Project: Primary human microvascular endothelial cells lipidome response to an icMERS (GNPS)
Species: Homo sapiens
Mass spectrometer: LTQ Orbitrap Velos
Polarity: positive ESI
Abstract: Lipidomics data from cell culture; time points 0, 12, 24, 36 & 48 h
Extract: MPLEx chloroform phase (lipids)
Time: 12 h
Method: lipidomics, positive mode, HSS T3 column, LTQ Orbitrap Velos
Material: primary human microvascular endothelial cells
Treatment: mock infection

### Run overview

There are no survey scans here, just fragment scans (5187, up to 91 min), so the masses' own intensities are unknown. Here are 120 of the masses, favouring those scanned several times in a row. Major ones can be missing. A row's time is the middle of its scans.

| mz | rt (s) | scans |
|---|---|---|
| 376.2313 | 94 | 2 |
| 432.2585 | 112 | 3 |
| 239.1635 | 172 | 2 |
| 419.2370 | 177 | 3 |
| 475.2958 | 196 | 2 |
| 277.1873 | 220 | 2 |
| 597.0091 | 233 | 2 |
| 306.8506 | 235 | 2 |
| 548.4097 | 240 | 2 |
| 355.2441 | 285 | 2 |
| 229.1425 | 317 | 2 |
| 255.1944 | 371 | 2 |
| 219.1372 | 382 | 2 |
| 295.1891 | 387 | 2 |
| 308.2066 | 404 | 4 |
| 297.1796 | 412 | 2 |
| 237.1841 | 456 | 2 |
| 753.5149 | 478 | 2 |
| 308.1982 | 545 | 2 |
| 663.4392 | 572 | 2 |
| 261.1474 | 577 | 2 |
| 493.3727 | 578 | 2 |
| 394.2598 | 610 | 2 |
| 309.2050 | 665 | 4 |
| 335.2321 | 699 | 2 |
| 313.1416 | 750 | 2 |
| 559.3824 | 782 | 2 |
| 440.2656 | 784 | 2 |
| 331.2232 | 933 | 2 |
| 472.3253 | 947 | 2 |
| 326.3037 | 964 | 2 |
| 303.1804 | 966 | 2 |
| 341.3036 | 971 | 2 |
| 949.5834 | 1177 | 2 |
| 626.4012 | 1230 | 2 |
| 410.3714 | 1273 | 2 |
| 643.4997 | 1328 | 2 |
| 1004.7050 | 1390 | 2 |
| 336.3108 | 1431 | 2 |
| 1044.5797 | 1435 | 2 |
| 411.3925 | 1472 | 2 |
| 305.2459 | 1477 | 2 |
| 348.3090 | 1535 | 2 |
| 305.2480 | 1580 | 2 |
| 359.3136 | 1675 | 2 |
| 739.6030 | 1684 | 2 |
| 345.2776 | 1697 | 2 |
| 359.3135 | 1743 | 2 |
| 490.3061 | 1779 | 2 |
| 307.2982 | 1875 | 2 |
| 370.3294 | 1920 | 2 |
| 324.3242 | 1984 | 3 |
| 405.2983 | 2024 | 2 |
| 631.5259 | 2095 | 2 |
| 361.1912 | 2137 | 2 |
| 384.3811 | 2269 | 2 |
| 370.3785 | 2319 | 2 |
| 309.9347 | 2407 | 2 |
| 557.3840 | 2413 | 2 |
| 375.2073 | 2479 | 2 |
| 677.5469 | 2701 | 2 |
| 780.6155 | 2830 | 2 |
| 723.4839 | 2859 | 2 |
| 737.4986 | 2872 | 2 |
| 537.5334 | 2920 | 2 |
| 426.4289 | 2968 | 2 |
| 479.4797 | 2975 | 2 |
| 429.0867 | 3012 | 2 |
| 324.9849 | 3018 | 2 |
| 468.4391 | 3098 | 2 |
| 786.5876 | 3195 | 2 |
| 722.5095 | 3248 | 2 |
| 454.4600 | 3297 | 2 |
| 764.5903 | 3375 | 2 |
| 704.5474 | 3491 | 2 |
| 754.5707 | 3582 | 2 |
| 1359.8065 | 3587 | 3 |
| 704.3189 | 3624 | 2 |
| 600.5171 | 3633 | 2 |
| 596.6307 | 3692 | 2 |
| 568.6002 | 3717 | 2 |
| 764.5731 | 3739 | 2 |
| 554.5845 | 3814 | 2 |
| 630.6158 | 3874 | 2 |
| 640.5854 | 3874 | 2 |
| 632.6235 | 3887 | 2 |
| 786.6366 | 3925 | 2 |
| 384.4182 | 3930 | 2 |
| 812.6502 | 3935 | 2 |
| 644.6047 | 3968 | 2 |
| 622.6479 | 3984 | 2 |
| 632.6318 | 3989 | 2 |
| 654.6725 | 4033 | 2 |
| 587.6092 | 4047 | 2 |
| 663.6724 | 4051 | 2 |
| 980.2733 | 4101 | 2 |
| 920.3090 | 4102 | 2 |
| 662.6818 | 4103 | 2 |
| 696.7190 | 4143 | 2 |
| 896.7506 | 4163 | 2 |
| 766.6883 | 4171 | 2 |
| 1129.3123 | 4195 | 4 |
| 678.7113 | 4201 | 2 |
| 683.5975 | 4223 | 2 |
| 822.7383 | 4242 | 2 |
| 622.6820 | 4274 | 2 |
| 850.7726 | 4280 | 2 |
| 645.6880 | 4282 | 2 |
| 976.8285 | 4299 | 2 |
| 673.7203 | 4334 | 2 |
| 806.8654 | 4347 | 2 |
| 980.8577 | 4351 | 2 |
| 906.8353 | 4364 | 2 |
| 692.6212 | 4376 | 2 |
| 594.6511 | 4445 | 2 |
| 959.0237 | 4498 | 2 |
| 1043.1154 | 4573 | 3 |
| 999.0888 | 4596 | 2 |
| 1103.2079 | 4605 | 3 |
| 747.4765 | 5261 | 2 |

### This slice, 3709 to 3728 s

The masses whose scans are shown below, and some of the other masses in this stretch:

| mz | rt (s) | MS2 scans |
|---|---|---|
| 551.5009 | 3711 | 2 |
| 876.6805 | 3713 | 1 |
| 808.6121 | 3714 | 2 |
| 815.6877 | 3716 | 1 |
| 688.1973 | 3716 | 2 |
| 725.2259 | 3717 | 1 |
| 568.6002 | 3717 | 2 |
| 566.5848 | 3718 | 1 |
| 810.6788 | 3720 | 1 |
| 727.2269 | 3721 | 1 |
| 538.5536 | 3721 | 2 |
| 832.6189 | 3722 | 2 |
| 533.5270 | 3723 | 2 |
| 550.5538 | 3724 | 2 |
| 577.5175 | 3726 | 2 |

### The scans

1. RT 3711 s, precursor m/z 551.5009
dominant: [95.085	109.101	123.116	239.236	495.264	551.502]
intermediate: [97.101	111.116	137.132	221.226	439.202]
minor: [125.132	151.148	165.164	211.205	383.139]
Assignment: Ion formula C35H67O4+; adduct and structure open. (p = 1.00). Class: Glycerolipids.
Fragment ions:
551.502 C35H67O4+ (precursor)
239.236 C16H31O+
221.226 C16H29+
211.205 C14H27O+
165.164 C12H21+
151.148 C11H19+
137.132 C10H17+
125.132 C9H17+
123.116 C9H15+
111.116 C8H15+
109.101 C8H13+
97.101 C7H13+
95.085 C7H11+

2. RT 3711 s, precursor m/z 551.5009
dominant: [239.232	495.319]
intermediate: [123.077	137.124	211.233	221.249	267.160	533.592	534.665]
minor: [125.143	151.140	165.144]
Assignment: Ion formula C35H67O4+; adduct and structure open. This scan alone may not settle the call.

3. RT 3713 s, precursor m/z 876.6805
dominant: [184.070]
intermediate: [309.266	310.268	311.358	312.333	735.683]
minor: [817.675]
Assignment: Ion formula probably C52H95NO7P+.

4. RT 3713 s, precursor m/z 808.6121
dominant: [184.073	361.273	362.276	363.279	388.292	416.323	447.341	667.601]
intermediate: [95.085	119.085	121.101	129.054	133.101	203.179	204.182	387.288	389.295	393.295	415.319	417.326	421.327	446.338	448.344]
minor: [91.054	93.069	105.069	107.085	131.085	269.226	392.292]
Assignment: Fragments with one fitting formula: 133.101 C10H13+, 129.054 C6H9O3+, 121.101 C9H13+, 119.085 C9H11+, 95.085 C7H11+.

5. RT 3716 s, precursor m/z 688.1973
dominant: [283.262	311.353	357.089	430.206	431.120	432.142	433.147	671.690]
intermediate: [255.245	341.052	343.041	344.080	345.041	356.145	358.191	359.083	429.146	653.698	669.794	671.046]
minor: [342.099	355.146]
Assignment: Tentative formulas, best first: C29H39NO16P+, score 0.14.

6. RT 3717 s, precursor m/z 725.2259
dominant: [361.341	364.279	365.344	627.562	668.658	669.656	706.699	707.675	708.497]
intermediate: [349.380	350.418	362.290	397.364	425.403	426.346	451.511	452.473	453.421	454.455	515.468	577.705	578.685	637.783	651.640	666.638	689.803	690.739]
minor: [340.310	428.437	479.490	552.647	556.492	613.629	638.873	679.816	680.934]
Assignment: Ion formula probably C33H41O18+. Much of the strong signal is not assigned to this ion.

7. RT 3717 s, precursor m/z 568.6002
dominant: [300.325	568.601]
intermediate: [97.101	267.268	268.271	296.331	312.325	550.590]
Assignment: Level 4: C37H77NO2 | [M+H]+.
Fragment ions:
568.601 C37H78NO2+ (precursor)
550.590 C37H76NO+ (loss of H2O)
312.325 C20H42NO+
300.325 C19H42NO+
296.331 C20H42N+
267.268 C18H35O+
97.101 C7H13+

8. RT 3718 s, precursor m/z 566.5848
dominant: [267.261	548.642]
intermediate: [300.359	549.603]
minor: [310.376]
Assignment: Ion formula probably C37H76NO2+.

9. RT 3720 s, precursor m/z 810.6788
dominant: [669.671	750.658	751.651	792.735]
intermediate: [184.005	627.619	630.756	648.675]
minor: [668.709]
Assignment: Ion formula probably C48H92NO8+.

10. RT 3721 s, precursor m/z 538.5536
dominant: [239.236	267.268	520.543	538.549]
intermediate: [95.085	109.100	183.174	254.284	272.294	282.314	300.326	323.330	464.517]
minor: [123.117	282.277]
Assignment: Likely formula C35H71NO2 ([M+H]+, ion C35H72NO2+). (p = 0.75).
Fragment ions:
538.549 C35H72NO2+ (precursor)
520.543 C35H70NO+ (loss of H2O)
464.517 C32H66N+ (loss of C3H6O2)
323.330 C22H43O+
300.326 C19H42NO+
282.314 C19H40N+
272.294 C17H38NO+
267.268 C18H35O+
254.284 C17H36N+
239.236 C16H31O+
183.174 C12H23O+
123.117 C9H15+
109.100 C8H13+
95.085 C7H11+

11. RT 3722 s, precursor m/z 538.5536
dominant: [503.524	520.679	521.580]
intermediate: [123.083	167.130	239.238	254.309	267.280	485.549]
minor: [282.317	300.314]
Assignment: Ion formula probably C35H72NO2+. This scan alone may not settle the call.

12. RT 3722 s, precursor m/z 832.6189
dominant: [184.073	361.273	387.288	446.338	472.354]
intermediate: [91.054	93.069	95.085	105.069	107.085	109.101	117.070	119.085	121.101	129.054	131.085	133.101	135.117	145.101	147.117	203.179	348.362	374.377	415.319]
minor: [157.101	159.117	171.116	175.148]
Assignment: Ion formula C49H87NO7P+; adduct and structure open. (p = 0.97). Class: Glycerophospholipids.
Fragment ions:
472.354 C26H51NO4P+
446.338 C24H49NO4P+
415.319 C27H43O3+
387.288 C25H39O3+
374.377 C26H48N+
361.273 C23H37O3+
348.362 C24H46N+
203.179 C15H23+
184.073 C5H15NO4P+
175.148 C13H19+
171.116 C13H15+
159.117 C12H15+
157.101 C12H13+
147.117 C11H15+
145.101 C11H13+
135.117 C10H15+
133.101 C10H13+
131.085 C10H11+
129.054 C6H9O3+
121.101 C9H13+
119.085 C9H11+
117.070 C9H9+
109.101 C8H13+
107.085 C8H11+
105.069 C8H9+
95.085 C7H11+
93.069 C7H9+
91.054 C7H7+

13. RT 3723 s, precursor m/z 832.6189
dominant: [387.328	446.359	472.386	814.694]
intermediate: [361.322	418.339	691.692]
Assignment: Ion formula C49H87NO7P+; adduct and structure open. This scan alone may not settle the call.

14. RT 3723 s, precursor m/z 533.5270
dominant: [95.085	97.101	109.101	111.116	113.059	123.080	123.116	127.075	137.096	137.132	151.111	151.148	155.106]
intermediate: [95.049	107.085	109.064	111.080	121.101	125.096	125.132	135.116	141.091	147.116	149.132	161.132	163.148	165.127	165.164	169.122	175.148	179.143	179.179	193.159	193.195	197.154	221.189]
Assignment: Ion formula C36H69O2+; adduct and structure open. (p = 0.93).
Fragment ions:
221.189 C15H25O+
197.154 C12H21O2+
193.195 C14H25+
193.159 C13H21O+
179.179 C13H23+
179.143 C12H19O+
175.148 C13H19+
169.122 C10H17O2+
165.164 C12H21+
165.127 C11H17O+
163.148 C12H19+
161.132 C12H17+
155.106 C9H15O2+
151.148 C11H19+
151.111 C10H15O+
149.132 C11H17+
147.116 C11H15+
141.091 C8H13O2+
137.132 C10H17+
137.096 C9H13O+
135.116 C10H15+
127.075 C7H11O2+
125.132 C9H17+
125.096 C8H13O+
123.116 C9H15+
123.080 C8H11O+
121.101 C9H13+
113.059 C6H9O2+
111.116 C8H15+
111.080 C7H11O+
109.101 C8H13+
109.064 C7H9O+
107.085 C8H11+
97.101 C7H13+
95.085 C7H11+
95.049 C6H7O+

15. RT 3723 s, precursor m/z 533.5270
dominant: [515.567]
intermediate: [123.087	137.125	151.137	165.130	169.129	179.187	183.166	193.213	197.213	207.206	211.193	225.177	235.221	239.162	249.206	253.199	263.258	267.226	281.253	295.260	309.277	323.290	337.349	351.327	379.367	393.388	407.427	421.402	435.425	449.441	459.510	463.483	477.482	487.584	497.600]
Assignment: Ion formula probably C36H69O2+. Much of the strong signal is not assigned to this ion.

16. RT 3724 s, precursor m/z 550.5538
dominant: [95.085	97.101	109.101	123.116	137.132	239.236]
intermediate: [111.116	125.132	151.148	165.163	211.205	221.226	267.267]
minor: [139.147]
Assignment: Ion formula probably C36H72NO2+. This ion alone may not settle the call. (p = 0.87).
Fragment ions:
267.267 C18H35O+
239.236 C16H31O+
221.226 C16H29+
211.205 C14H27O+
165.163 C12H21+
151.148 C11H19+
139.147 C10H19+
137.132 C10H17+
125.132 C9H17+
123.116 C9H15+
111.116 C8H15+
109.101 C8H13+
97.101 C7H13+
95.085 C7H11+

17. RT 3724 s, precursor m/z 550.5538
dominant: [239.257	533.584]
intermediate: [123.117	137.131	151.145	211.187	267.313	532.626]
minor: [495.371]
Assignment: Ion formula probably C36H72NO2+. Much of the strong signal is not assigned to this ion.

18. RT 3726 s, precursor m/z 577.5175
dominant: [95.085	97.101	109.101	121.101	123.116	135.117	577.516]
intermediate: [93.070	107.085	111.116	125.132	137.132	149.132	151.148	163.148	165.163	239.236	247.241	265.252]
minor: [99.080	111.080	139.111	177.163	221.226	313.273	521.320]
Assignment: Ion formula C37H69O4+; adduct and structure open. (p = 1.00). Class: Glycerolipids.
Fragment ions:
577.516 C37H69O4+ (precursor)
313.273 C19H37O3+
265.252 C18H33O+
247.241 C18H31+
239.236 C16H31O+
221.226 C16H29+
177.163 C13H21+
165.163 C12H21+
163.148 C12H19+
151.148 C11H19+
149.132 C11H17+
139.111 C9H15O+
137.132 C10H17+
135.117 C10H15+
125.132 C9H17+
123.116 C9H15+
121.101 C9H13+
111.116 C8H15+
111.080 C7H11O+
109.101 C8H13+
107.085 C8H11+
99.080 C6H11O+
97.101 C7H13+
95.085 C7H11+
93.070 C7H9+

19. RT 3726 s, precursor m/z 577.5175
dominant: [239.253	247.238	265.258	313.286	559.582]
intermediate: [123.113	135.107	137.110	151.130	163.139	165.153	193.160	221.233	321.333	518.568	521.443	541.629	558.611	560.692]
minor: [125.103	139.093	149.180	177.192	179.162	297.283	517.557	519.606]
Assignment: Ion formula probably C37H69O4+. This scan alone may not settle the call.

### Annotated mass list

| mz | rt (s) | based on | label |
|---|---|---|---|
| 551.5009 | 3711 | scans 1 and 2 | C35H67O4+ |
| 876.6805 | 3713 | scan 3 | tentatively C52H95NO7P+ |
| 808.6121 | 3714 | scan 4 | unknown |
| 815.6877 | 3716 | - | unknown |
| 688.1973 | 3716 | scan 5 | unknown |
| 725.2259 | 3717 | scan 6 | tentatively C33H41O18+ (the spectrum may be mixed) |
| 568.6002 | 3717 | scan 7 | probably C37H77NO2 [M+H]+ |
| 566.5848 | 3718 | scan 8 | tentatively C37H76NO2+ |
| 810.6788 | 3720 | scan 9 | tentatively C48H92NO8+ |
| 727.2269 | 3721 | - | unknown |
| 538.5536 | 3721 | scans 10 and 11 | probably C35H71NO2 [M+H]+ |
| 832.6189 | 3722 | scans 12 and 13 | C49H87NO7P+ |
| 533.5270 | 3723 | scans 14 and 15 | C36H69O2+ |
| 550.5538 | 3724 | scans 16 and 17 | tentatively C36H72NO2+ |
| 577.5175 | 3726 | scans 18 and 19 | C37H69O4+ |